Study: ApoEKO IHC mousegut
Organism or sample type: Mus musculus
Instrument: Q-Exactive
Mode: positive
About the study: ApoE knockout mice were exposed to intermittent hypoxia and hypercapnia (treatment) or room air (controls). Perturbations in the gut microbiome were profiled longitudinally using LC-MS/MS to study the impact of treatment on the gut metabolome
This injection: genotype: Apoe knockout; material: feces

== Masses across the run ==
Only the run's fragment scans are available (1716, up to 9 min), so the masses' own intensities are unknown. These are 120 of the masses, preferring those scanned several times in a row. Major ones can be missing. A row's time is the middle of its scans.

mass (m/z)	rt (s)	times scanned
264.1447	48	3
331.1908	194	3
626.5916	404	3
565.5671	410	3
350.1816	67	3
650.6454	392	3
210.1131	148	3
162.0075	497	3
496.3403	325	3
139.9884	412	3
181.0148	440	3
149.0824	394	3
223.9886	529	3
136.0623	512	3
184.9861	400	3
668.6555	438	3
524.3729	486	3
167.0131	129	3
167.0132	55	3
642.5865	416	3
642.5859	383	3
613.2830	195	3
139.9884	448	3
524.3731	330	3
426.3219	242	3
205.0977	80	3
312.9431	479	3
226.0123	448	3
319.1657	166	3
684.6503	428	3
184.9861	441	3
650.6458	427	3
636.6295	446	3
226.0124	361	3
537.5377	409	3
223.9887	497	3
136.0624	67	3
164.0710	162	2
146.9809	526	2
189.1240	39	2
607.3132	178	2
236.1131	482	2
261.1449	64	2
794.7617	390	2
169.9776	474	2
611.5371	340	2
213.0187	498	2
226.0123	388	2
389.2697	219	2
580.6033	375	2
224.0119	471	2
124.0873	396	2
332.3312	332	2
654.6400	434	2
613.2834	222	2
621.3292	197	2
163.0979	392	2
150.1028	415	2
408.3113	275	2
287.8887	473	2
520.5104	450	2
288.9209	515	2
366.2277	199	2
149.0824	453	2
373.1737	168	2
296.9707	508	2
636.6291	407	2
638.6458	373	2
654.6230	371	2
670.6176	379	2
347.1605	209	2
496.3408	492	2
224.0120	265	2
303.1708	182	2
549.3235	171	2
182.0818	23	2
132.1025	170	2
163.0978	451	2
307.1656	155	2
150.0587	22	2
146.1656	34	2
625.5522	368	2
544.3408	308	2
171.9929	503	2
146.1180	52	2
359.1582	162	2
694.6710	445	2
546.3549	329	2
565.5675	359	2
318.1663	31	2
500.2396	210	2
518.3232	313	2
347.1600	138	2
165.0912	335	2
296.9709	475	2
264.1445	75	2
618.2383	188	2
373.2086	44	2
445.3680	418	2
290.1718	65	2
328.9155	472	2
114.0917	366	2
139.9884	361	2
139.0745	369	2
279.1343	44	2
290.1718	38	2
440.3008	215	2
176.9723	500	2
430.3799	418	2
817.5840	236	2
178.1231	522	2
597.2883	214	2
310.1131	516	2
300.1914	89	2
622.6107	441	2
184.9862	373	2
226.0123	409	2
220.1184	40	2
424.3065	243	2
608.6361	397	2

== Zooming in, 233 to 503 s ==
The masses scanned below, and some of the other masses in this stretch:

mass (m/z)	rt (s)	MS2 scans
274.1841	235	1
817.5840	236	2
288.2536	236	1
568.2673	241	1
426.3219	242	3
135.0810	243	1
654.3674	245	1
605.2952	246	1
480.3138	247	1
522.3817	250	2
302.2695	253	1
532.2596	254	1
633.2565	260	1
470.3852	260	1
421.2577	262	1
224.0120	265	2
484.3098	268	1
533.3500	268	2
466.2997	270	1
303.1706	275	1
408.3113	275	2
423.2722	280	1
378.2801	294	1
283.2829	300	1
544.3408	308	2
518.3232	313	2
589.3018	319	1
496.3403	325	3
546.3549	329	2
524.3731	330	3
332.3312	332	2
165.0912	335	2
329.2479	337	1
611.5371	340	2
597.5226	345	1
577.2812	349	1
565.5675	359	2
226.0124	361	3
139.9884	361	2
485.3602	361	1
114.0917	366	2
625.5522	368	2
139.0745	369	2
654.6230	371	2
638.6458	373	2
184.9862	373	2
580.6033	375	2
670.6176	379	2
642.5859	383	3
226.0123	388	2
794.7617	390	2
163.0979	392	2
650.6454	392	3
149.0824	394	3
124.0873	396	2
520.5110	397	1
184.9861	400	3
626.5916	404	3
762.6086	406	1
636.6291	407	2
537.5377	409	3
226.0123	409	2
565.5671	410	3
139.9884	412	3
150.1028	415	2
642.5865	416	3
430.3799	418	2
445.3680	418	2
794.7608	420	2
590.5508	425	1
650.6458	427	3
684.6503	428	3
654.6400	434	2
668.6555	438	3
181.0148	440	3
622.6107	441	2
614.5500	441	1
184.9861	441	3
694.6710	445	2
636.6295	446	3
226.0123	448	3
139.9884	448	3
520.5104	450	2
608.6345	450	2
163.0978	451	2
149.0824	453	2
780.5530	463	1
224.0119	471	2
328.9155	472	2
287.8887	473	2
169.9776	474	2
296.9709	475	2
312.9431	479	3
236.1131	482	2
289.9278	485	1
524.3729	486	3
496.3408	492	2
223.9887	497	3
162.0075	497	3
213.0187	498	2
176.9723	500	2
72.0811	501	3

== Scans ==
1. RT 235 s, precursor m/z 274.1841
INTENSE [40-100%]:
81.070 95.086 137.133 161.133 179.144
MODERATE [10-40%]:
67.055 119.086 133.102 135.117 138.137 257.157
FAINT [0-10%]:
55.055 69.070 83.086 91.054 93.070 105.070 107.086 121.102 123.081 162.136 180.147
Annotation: The ion is C14H28NO2S+. Estimated probability 0.96.
Peak formulas, by exact mass:
257.157: C14H25O2S+ loss of NH3
179.144: C12H19O+
161.133: C12H17+
137.133: C10H17+ loss of C4H11NO2S
135.117: C10H15+
133.102: C10H13+
123.081: C8H11O+
121.102: C9H13+
119.086: C9H11+
107.086: C8H11+
105.070: C8H9+
95.086: C7H11+ loss of C7H17NO2S
93.070: C7H9+
91.054: C7H7+
83.086: C6H11+ loss of C8H17NO2S
81.070: C6H9+ loss of C8H19NO2S
69.070: C5H9+
67.055: C5H7+
55.055: C4H7+

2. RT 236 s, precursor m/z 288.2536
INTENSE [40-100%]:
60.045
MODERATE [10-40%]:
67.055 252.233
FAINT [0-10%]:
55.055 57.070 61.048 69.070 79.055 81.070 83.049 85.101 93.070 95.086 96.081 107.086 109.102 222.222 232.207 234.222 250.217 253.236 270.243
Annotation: The ion is C16H34NO3+. Estimated probability 1.00.
Peak formulas, by exact mass:
252.233: C16H30NO+ loss of 2 H2O
222.222: C15H28N+
95.086: C7H11+
67.055: C5H7+
60.045: C2H6NO+

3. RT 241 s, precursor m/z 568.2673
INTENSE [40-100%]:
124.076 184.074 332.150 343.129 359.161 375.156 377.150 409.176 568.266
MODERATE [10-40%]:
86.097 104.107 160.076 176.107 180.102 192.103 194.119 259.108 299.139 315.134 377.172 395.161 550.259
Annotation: Losses from the precursor: H2O to 550.259. Fragments with one fitting formula: 124.076 C7H10NO+, 104.107 C5H14NO+, 86.097 C5H12N+. Candidate ion formulas, none certain: C30H38N3O8+ 0.12. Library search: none.

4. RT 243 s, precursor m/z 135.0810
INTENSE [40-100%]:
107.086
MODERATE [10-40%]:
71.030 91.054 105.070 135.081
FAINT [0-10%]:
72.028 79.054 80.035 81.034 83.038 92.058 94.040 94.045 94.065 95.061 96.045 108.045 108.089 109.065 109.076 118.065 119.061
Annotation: Likely formula C9H10O ([M+H]+, ion C9H11O+). Estimated probability 0.98.
Chance of each structure for C9H10O [M+H]+:
2,4-Dimethylbenzaldehyde, Cc1ccc(C=O)c(C)c1 0.22
3,4-Dimethylbenzaldehyde, Cc1ccc(C=O)cc1C 0.09
3,5-Dimethylbenzaldehyde, Cc1cc(C)cc(C=O)c1 0.05
2,3-Dimethylbenzaldehyde, Cc1cccc(C=O)c1C 0.04
not listed 0.60
Peak formulas, by exact mass:
135.081: C9H11O+ precursor
109.065: C7H9O+ loss of C2H2
107.086: C8H11+ loss of CO
105.070: C8H9+ loss of CH2O
91.054: C7H7+ loss of C2H4O

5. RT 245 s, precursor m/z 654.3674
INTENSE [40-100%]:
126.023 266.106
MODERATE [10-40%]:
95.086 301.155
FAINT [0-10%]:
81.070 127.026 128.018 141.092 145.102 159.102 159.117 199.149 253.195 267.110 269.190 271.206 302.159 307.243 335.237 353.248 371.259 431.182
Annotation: Fragments with one fitting formula: 159.102 C8H15O3+, 95.086 C7H11+. No confident formula. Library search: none.

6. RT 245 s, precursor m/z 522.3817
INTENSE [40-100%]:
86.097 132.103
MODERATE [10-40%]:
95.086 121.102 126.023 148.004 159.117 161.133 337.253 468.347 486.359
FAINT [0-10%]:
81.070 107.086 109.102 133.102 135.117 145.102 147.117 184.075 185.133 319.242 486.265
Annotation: Likely formula C30H51NO6 ([M+H]+, ion C30H52NO6+). Estimated probability 0.95. Likely class: Steroids and steroid derivatives.
Chance of each structure for C30H51NO6 [M+H]+:
CC(C)CC(NC(=O)CCC(C)C1CCC2C3C(O)C(O)C4CC(O)CCC4(C)C3CCC12C)C(=O)O (in silico) 0.20
Ile/Leu-gMCA, CCC(C)C(NC(=O)CCC(C)C1CCC2C3C(O)C(O)C4CC(O)CCC4(C)C3CCC12C)C(=O)O (in silico) 0.03
not listed 0.77
Peak formulas, by exact mass:
486.359: C30H48NO4+ loss of 2 H2O
468.347: C30H46NO3+ loss of 3 H2O
185.133: C14H17+
161.133: C12H17+
159.117: C12H15+
147.117: C11H15+
145.102: C11H13+
135.117: C10H15+
133.102: C10H13+
132.103: C6H14NO2+
121.102: C9H13+
109.102: C8H13+
107.086: C8H11+
95.086: C7H11+
86.097: C5H12N+
81.070: C6H9+

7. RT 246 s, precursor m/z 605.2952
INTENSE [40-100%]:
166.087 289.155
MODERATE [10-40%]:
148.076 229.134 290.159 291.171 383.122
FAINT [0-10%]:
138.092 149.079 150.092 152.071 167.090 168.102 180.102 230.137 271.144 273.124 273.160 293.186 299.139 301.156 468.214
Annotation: Likely formula C33H40N4O7 ([M+H]+, ion C33H41N4O7+). Estimated probability 0.73. Likely class: Tetrapyrroles and derivatives.
Peak formulas, by exact mass:
468.214: C25H30N3O6+ loss of C8H11NO
301.156: C17H21N2O3+
299.139: C17H19N2O3+
291.171: C16H23N2O3+
289.155: C16H21N2O3+
273.160: C16H21N2O2+
273.124: C15H17N2O3+
271.144: C16H19N2O2+
229.134: C14H17N2O+
180.102: C10H14NO2+
168.102: C9H14NO2+
166.087: C9H12NO2+
148.076: C9H10NO+

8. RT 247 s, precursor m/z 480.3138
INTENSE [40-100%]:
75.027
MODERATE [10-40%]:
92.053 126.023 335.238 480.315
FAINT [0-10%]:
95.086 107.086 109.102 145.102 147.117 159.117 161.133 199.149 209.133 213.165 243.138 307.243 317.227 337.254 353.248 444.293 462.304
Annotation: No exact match. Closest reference: a known compound, CSCCNC1CCC2(C)C(C1)CC(O)C1C2CC(O)C2(C)C(C(C)CCC(=O)O)CCC12 ([M+H]+ 482.3299), shifted by -2.0157 (-H2). So [M+H]+ of C27H45NO4S. The link is tentative.
Peak formulas, by exact mass:
480.315: C27H46NO4S+ precursor
462.304: C27H44NO3S+ loss of H2O
444.293: C27H42NO2S+ loss of 2 H2O
353.248: C24H33O2+
337.254: C24H33O+
335.238: C24H31O+
317.227: C24H29+
243.138: C16H19O2+
213.165: C16H21+
209.133: C16H17+
199.149: C15H19+
161.133: C12H17+
159.117: C12H15+
147.117: C11H15+
145.102: C11H13+
109.102: C8H13+
107.086: C8H11+
95.086: C7H11+
92.053: C3H10NS+
75.027: C3H7S+

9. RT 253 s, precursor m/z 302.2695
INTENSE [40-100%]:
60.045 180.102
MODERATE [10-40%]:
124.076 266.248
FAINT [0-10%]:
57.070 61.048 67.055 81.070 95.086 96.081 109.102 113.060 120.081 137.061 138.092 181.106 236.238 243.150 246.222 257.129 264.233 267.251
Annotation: Likely formula C17H35NO3 ([M+H]+, ion C17H36NO3+). Estimated probability 0.94.
Chance of each structure for C17H35NO3 [M+H]+:
CCC(O)CCCCCCCCC1CCC(O)C(CO)N1 (in silico) 0.12
2-dodecyl-5-(hydroxymethyl)pyrrolidine-3,4-diol, CCCCCCCCCCCCC1NC(CO)C(O)C1O 0.10
not listed 0.78
Peak formulas, by exact mass:
266.248: C17H32NO+ loss of 2 H2O
236.238: C16H30N+
124.076: C7H10NO+
67.055: C5H7+
60.045: C2H6NO+

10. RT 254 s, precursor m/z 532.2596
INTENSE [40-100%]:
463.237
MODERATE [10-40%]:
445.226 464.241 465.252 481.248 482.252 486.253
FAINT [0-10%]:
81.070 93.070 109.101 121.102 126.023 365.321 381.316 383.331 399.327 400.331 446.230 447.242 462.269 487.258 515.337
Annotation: Losses from the precursor: CH2O2 to 486.253. Fragments with one fitting formula: 109.101 C8H13+. Candidate ion formulas, none certain: C25H42NO9S+ 0.16. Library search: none.

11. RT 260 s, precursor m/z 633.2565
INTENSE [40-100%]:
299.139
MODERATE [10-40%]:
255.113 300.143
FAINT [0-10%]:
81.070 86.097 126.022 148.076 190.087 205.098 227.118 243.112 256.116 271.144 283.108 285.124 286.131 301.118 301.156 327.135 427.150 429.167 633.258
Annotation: Ion formula probably C33H37N4O9+. Estimated probability 0.66.
Peak formulas, by exact mass:
633.258: C33H37N4O9+ precursor
429.167: C22H25N2O7+
327.135: C18H19N2O4+
301.156: C17H21N2O3+
301.118: C16H17N2O4+
299.139: C17H19N2O3+
271.144: C16H19N2O2+
255.113: C15H15N2O2+
227.118: C14H15N2O+
205.098: C11H13N2O2+

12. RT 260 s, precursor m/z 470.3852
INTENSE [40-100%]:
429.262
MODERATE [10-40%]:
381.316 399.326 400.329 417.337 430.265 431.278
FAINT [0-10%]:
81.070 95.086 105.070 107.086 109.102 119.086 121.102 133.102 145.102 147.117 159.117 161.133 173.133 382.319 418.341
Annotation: Likely formula C27H48O5 ([M+NH4]+, ion C27H52NO5+). Much of the strong signal is not assigned to this ion.

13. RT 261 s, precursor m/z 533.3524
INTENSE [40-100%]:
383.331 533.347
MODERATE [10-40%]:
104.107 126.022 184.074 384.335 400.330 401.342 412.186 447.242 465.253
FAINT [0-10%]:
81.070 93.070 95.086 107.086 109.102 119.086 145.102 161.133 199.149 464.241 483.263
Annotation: Fragments with one fitting formula: 161.133 C12H17+, 145.102 C11H13+, 119.086 C9H11+, 109.102 C8H13+, 107.086 C8H11+, 104.107 C5H14NO+, 95.086 C7H11+, 93.070 C7H9+, 81.070 C6H9+. No confident formula. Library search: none.

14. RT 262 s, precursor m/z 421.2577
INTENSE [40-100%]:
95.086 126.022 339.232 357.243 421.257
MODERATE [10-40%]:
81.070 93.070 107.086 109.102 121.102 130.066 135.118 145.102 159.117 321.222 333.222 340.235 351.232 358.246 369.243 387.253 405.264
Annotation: Losses from the precursor: CH2O2 + H2O to 357.243. Fragments with one fitting formula: 159.117 C12H15+, 145.102 C11H13+, 135.118 C10H15+, 130.066 C9H8N+, 121.102 C9H13+, 109.102 C8H13+, 107.086 C8H11+, 95.086 C7H11+, 93.070 C7H9+, 81.070 C6H9+. No confident formula. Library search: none. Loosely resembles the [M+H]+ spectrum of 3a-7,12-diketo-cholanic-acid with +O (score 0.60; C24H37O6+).

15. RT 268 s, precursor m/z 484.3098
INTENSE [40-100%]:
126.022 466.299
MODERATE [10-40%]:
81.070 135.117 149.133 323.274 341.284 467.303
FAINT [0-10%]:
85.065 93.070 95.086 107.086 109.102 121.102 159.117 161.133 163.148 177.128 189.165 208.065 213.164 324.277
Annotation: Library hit: Taurolithocholic acid; C26H45NO5S; [M+H]+; CC(CCC(=O)NCCS(=O)(=O)O)C1CCC2C3CCC4CC(O)CCC4(C)C3CCC12C.
Peak formulas, by exact mass:
466.299: C26H44NO4S+ loss of H2O
341.284: C24H37O+
323.274: C24H35+
213.164: C16H21+
208.065: C7H14NO4S+ (*C(C)CCC(=O)NCCS(=O)(=O)O)
189.165: C14H21+
177.128: C12H17O+
163.148: C12H19+
161.133: C12H17+
159.117: C12H15+
149.133: C11H17+
135.117: C10H15+
126.022: C2H8NO3S+
121.102: C9H13+
109.102: C8H13+
107.086: C8H11+
95.086: C7H11+
93.070: C7H9+
85.065: C5H9O+
81.070: C6H9+

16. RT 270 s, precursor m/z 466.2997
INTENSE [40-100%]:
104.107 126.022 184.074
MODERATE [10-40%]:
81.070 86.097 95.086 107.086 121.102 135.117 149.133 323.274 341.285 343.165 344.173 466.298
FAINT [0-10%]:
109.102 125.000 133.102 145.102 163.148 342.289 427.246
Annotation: Appears at about the same time as scan 15, and together they fit one molecule, C26H45NO5S, as [M+H]+ there and [M+H-H2O]+ here. Without that clue: Candidate ion formulas, none certain: C26H44NO4S+ 0.81. If C26H44NO4S+: assigned product ions: 341.285 C24H37O+, 323.274 C24H35+, 163.148 C12H19+, 149.133 C11H17+, 145.102 C11H13+, 135.117 C10H15+, 133.102 C10H13+, 126.022 C2H8NO3S+, 121.102 C9H13+, 109.102 C8H13+, 107.086 C8H11+, 104.107 C5H14NO+, 95.086 C7H11+, 86.097 C5H12N+, 81.070 C6H9+. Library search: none.

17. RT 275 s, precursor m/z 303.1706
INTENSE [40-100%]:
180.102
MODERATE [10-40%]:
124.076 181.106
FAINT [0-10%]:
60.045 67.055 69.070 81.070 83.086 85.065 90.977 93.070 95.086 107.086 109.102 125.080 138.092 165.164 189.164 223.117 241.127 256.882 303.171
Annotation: Ion formula probably C17H23N2O3+. Estimated probability 0.53.
Peak formulas, by exact mass:
303.171: C17H23N2O3+ precursor
189.164: C14H21+ loss of C3H2N2O3
180.102: C10H14NO2+ loss of C7H9NO
138.092: C8H12NO+ loss of C9H11NO2
124.076: C7H10NO+ loss of C10H13NO2
109.102: C8H13+ loss of C9H10N2O3
95.086: C7H11+
81.070: C6H9+
60.045: C2H6NO+

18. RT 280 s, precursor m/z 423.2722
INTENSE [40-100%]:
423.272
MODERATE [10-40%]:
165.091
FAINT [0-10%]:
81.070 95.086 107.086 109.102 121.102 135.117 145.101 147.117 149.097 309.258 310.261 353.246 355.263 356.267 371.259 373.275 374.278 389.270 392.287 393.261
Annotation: Losses from the precursor: CH2O to 393.261. Fragments with one fitting formula: 149.097 C10H13O+, 147.117 C11H15+, 145.101 C11H13+, 135.117 C10H15+, 121.102 C9H13+, 109.102 C8H13+, 107.086 C8H11+, 95.086 C7H11+, 81.070 C6H9+. No confident formula. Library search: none.

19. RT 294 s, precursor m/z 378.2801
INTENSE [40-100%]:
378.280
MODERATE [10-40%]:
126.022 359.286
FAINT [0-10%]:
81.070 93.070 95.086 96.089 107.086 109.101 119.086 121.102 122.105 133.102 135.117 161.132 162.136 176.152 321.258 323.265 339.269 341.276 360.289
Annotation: Fragments with one fitting formula: 161.132 C12H17+, 135.117 C10H15+, 133.102 C10H13+, 121.102 C9H13+, 119.086 C9H11+, 109.101 C8H13+, 107.086 C8H11+, 95.086 C7H11+, 93.070 C7H9+, 81.070 C6H9+. No confident formula. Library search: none.

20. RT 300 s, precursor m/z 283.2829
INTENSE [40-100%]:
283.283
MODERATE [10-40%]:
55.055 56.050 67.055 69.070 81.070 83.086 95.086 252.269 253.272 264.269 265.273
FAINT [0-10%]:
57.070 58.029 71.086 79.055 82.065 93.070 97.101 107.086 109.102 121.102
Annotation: Losses from the precursor: H2O to 265.273, CH2O to 253.272. Fragments with one fitting formula: 83.086 C6H11+, 82.065 C5H8N+, 81.070 C6H9+, 79.055 C6H7+, 71.086 C5H11+, 69.070 C5H9+, 67.055 C5H7+, 58.029 C2H4NO+, 57.070 C4H9+, 56.050 C3H6N+, 55.055 C4H7+. No confident formula. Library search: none.

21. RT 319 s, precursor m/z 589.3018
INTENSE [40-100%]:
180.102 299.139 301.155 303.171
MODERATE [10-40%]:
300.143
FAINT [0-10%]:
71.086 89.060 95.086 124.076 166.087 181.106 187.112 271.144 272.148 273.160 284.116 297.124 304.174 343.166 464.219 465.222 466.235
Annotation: [M+H]+ of C33H40N4O6; a weak lead is C=CC1=C(C)C(Cc2[nH]c(Cc3[nH]c(C=C4NC(=O)C(C)=C4CC)c(C)c3CCC(=O)O)c(CCC(=O)O)c2C)NC1=O or something close to it. Estimated probability 0.51.
Peak formulas, by exact mass:
466.235: C26H32N3O5+ loss of C7H9NO
343.166: C19H23N2O4+
303.171: C17H23N2O3+
301.155: C17H21N2O3+
299.139: C17H19N2O3+
271.144: C16H19N2O2+
180.102: C10H14NO2+
124.076: C7H10NO+

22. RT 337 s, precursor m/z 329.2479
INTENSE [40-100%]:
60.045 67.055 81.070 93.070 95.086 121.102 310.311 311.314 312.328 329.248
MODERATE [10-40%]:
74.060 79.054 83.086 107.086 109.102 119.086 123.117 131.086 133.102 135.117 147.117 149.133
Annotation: Ion formula probably C22H33O2+. Estimated probability 0.71.
Peak formulas, by exact mass:
329.248: C22H33O2+ precursor
149.133: C11H17+ loss of C11H16O2
147.117: C11H15+ loss of C11H18O2
135.117: C10H15+ loss of C12H18O2
133.102: C10H13+ loss of C12H20O2
131.086: C10H11+ loss of C12H22O2
123.117: C9H15+
121.102: C9H13+
119.086: C9H11+
109.102: C8H13+
107.086: C8H11+
95.086: C7H11+
93.070: C7H9+
83.086: C6H11+
81.070: C6H9+
79.054: C6H7+
67.055: C5H7+

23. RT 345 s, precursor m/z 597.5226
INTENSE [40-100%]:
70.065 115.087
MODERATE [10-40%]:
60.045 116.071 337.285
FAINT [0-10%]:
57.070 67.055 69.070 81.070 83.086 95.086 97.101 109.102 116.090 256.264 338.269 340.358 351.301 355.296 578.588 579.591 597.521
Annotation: Likely formula C35H68N2O5 ([M+H]+, ion C35H69N2O5+). Estimated probability 0.95.
Chance of each structure for C35H68N2O5 [M+H]+:
CCCCCCCCCCCCC(CC(=O)NC(CCCN)C(=O)O)OC(=O)CCCCCCCCCCCC(C)C (in silico) 0.10
CC(C)CCCCCCCCCCCC(=O)OC(CCCCCCCCCC(C)C)CC(=O)NC(CCCN)C(=O)O (in silico) 0.05
CCCCCCCCCCCCCCC(=O)OC(CCCCCCC)CCCCCCC(=O)NC(CCCN)C(=O)O 0.03
5-amino-2-(9-undecanoyloxynonadecanoylamino)pentanoic acid, CCCCCCCCCCC(=O)OC(CCCCCCCCCC)CCCCCCCC(=O)NC(CCCN)C(=O)O 0.03
not listed 0.79
Peak formulas, by exact mass:
597.521: C35H69N2O5+ precursor
355.296: C20H39N2O3+
351.301: C21H39N2O2+
340.358: C22H46NO+
337.285: C20H37N2O2+
256.264: C16H34NO+
116.071: C5H10NO2+
115.087: C5H11N2O+
109.102: C8H13+
97.101: C7H13+
95.086: C7H11+
83.086: C6H11+
81.070: C6H9+
70.065: C4H8N+
69.070: C5H9+
67.055: C5H7+
60.045: C2H6NO+

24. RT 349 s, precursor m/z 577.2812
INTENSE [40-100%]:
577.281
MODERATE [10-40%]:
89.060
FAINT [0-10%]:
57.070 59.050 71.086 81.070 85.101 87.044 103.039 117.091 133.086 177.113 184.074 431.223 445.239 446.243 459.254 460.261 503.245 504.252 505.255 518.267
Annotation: Losses from the precursor: C5H8O4 to 445.239, C6H10O4 to 431.223. Candidate ion formulas, none certain: C34H41O8+ 0.74. If C34H41O8+: fragment formulas: 503.245 C31H35O6+, 459.254 C30H35O4+, 445.239 C29H33O4+, 431.223 C28H31O4+, 117.091 C6H13O2+, 103.039 C4H7O3+, 87.044 C4H7O2+, 85.101 C6H13+, 81.070 C6H9+, 71.086 C5H11+, 59.050 C3H7O+, 57.070 C4H9+. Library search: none.

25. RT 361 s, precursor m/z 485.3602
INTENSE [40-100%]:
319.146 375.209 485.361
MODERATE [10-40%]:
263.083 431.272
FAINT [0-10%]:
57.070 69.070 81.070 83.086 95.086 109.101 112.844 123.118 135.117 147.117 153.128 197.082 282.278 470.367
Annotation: The ion is C29H50NaO4+. Another ion of the same compound would help confirm this. Much of the strong signal is not assigned to this ion.

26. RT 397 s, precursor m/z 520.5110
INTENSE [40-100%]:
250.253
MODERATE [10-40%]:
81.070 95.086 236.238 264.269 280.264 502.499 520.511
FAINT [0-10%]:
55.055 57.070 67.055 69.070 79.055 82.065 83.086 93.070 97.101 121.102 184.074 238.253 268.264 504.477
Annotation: A weak lead: Cer 34:1;O2, C34H67NO3, [M+H-H2O]+. This scan alone may not settle the call. Estimated probability 0.52.
Peak formulas, by exact mass:
520.511: C34H66NO2+ precursor
504.477: C33H62NO2+ loss of CH4
502.499: C34H64NO+ loss of H2O
280.264: C18H34NO+
268.264: C17H34NO+
264.269: C18H34N+
250.253: C17H32N+
238.253: C16H32N+
236.238: C16H30N+
121.102: C9H13+
97.101: C7H13+
95.086: C7H11+
93.070: C7H9+
83.086: C6H11+
82.065: C5H8N+
81.070: C6H9+
79.055: C6H7+
69.070: C5H9+
67.055: C5H7+
57.070: C4H9+
55.055: C4H7+

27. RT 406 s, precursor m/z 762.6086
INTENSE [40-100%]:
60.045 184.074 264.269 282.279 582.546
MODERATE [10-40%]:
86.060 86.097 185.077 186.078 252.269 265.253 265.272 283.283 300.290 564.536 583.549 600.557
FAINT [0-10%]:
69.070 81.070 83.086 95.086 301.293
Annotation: Losses from the precursor: C6H10O5 to 600.557, C6H12O6 to 582.546. Fragments with one fitting formula: 95.086 C7H11+, 86.097 C5H12N+, 86.060 C4H8NO+, 83.086 C6H11+, 81.070 C6H9+, 69.070 C5H9+, 60.045 C2H6NO+. No confident formula. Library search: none.

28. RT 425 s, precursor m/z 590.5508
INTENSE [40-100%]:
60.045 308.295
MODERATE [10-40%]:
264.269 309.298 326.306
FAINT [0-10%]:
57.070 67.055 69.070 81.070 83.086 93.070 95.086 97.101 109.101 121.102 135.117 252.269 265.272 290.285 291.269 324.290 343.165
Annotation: Ion formula probably C38H72NO3+. Estimated probability 0.57.
Peak formulas, by exact mass:
326.306: C20H40NO2+
324.290: C20H38NO2+
308.295: C20H38NO+
291.269: C20H35O+
290.285: C20H36N+
264.269: C18H34N+
252.269: C17H34N+
121.102: C9H13+
109.101: C8H13+
95.086: C7H11+
93.070: C7H9+
83.086: C6H11+
81.070: C6H9+
69.070: C5H9+
67.055: C5H7+
60.045: C2H6NO+
57.070: C4H9+

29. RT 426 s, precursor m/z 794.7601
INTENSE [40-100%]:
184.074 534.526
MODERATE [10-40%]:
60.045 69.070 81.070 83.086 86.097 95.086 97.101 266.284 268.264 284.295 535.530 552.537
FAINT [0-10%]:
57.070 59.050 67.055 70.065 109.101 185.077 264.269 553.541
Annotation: Fragments with one fitting formula: 109.101 C8H13+, 97.101 C7H13+, 95.086 C7H11+, 86.097 C5H12N+, 83.086 C6H11+, 81.070 C6H9+, 70.065 C4H8N+, 69.070 C5H9+, 67.055 C5H7+, 60.045 C2H6NO+, 59.050 C3H7O+, 57.070 C4H9+. No confident formula. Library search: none.

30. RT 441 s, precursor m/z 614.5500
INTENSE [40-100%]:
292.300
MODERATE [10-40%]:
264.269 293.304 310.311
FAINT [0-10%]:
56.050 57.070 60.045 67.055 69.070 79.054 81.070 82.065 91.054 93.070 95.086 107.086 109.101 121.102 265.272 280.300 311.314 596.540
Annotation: Candidate ion formulas, none certain: C40H72NO3+ 0.89. The first would be C40H71NO3 as [M+H]+. If C40H72NO3+: assigned product ions: 310.311 C20H40NO+, 292.300 C20H38N+, 280.300 C19H38N+, 264.269 C18H34N+, 95.086 C7H11+, 82.065 C5H8N+. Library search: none.

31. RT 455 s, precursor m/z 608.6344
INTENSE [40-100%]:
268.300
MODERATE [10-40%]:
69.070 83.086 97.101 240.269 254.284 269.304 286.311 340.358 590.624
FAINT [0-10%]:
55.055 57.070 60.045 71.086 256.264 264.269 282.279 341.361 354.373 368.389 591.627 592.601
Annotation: Ion formula probably C40H82NO2+. This scan alone may not settle the call. Estimated probability 0.69.
Peak formulas, by exact mass:
590.624: C40H80NO+ loss of H2O
368.389: C24H50NO+
354.373: C23H48NO+
340.358: C22H46NO+
286.311: C18H40NO+
282.279: C18H36NO+
268.300: C18H38N+
264.269: C18H34N+
256.264: C16H34NO+
254.284: C17H36N+
240.269: C16H34N+
97.101: C7H13+
83.086: C6H11+
71.086: C5H11+
69.070: C5H9+
60.045: C2H6NO+
57.070: C4H9+
55.055: C4H7+

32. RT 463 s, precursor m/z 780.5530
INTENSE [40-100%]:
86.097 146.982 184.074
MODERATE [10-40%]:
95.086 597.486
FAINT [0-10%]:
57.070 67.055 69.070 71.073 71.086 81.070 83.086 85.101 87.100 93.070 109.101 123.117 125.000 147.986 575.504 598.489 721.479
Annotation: Ion formula probably C44H79NO8P+. Estimated probability 0.69. Likely class: Glycerophospholipids.
Peak formulas, by exact mass:
597.486: C32H70O7P+ loss of C12H9NO
184.074: C5H15NO4P+
109.101: C8H13+
95.086: C7H11+
86.097: C5H12N+
81.070: C6H9+
71.086: C5H11+
67.055: C5H7+
57.070: C4H9+

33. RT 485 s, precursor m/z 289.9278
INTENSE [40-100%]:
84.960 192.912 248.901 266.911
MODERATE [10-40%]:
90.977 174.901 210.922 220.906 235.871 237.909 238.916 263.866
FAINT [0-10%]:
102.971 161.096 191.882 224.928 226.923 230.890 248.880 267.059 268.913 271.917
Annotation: Reads as inorganic or metal-containing ion. Estimated probability 0.80.

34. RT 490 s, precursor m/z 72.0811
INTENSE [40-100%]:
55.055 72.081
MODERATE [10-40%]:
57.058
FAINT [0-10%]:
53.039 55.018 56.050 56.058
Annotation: Ion formula probably C4H10N+. Estimated probability 0.87.
Peak formulas, by exact mass:
72.081: C4H10N+ precursor
56.050: C3H6N+ loss of CH4
55.055: C4H7+ loss of NH3

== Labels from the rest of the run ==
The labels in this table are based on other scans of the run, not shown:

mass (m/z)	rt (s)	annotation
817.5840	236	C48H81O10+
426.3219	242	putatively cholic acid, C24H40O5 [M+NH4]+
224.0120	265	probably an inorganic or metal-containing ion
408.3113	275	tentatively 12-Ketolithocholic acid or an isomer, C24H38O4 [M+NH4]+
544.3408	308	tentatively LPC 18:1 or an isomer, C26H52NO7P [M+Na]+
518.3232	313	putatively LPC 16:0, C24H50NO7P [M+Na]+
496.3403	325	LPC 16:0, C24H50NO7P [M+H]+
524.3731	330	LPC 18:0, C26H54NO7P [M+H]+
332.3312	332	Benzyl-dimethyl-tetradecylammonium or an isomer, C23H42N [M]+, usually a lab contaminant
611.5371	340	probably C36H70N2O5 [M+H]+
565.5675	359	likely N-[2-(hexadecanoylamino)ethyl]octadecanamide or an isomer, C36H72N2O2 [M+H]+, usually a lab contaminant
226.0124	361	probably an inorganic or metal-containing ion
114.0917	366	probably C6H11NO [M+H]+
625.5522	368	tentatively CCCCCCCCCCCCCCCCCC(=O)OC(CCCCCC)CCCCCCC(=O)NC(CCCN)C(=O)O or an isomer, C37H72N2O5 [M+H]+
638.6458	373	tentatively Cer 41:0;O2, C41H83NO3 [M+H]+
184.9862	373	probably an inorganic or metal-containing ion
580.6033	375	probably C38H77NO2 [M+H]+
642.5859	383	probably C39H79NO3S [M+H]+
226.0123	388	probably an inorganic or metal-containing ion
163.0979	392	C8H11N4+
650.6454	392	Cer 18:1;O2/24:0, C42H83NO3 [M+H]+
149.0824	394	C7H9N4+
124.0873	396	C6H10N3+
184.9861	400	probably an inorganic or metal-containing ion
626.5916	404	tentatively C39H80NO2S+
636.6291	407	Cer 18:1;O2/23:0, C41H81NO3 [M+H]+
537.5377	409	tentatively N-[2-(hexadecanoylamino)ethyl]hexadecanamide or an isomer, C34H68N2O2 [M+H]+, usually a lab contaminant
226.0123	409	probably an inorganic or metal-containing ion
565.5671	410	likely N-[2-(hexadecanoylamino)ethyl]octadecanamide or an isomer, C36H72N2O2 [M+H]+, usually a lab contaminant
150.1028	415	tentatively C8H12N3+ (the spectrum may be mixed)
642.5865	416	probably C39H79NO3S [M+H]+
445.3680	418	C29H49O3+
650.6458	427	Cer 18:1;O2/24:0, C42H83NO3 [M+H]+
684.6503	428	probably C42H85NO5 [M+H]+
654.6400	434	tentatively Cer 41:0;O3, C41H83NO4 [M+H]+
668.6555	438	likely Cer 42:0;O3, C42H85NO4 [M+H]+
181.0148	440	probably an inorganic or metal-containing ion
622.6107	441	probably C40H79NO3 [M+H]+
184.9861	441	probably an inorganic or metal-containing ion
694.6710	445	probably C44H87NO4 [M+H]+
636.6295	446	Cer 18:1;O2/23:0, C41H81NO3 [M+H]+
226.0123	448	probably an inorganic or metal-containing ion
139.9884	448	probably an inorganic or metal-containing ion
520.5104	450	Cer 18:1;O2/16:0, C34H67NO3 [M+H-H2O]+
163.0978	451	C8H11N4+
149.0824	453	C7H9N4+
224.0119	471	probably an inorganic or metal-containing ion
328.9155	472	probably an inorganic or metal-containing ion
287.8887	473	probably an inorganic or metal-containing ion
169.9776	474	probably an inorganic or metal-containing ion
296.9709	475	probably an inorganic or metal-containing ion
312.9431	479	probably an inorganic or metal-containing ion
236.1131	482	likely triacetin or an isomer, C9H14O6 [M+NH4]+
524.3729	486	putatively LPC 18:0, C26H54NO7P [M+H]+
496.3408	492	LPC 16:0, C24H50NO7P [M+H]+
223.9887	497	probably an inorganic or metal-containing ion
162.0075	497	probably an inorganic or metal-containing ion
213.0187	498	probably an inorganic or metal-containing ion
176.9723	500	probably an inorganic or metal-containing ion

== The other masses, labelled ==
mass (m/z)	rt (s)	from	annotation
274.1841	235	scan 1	C14H28NO2S+
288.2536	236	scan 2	C16H34NO3+
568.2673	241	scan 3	unknown
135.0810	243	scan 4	probably C9H10O [M+H]+
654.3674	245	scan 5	unknown
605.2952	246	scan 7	probably C33H40N4O7 [M+H]+
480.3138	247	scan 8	probably C27H45NO4S [M+H]+
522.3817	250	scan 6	probably C30H51NO6 [M+H]+
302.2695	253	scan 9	probably C17H35NO3 [M+H]+
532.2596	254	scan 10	unknown
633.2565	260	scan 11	tentatively C33H37N4O9+
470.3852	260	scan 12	probably C27H48O5 [M+NH4]+ (the spectrum may be mixed)
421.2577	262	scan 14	unknown
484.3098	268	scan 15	putatively Taurolithocholic acid, C26H45NO5S [M+H]+
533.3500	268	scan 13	unknown
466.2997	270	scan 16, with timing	probably [M+H-H2O]+ of the molecule that gives 484.3098 (putatively Taurolithocholic acid)
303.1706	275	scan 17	tentatively C17H23N2O3+
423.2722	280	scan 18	unknown
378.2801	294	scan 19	unknown
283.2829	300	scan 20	unknown
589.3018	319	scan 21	tentatively C=CC1=C(C)C(Cc2[nH]c(Cc3[nH]c(C=C4NC(=O)C(C)=C4CC)c(C)c3CCC(=O)O)c(CCC(=O)O)c2C)NC1=O or an isomer, C33H40N4O6 [M+H]+
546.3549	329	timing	probably [M+Na]+ of the molecule that gives 524.3731 (LPC 18:0)
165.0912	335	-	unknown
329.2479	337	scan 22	tentatively C22H33O2+
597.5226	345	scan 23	probably C35H68N2O5 [M+H]+
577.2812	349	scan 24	unknown
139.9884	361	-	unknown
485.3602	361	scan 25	probably C29H50NaO4+ (the spectrum may be mixed)
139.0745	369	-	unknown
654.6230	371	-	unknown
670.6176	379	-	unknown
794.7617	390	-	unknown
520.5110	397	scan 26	tentatively Cer 34:1;O2, C34H67NO3 [M+H-H2O]+
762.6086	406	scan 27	unknown
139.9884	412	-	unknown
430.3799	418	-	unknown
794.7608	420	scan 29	unknown
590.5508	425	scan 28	tentatively C38H72NO3+
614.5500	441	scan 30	unknown
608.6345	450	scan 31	tentatively C40H82NO2+
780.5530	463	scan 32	tentatively C44H79NO8P+
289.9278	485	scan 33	probably an inorganic or metal-containing ion
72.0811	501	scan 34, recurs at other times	tentatively C4H10N+ (perhaps background, or a peak's tail)

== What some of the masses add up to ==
- At 268 s, 2 masses probably come from one molecule, putatively Taurolithocholic acid (C26H45NO5S): 484.3098 [M+H]+ and 466.2997 [M+H-H2O]+.
- At 330 s, 2 masses probably come from one molecule, LPC 18:0 (C26H54NO7P): 524.3731 [M+H]+ and 546.3549 [M+Na]+.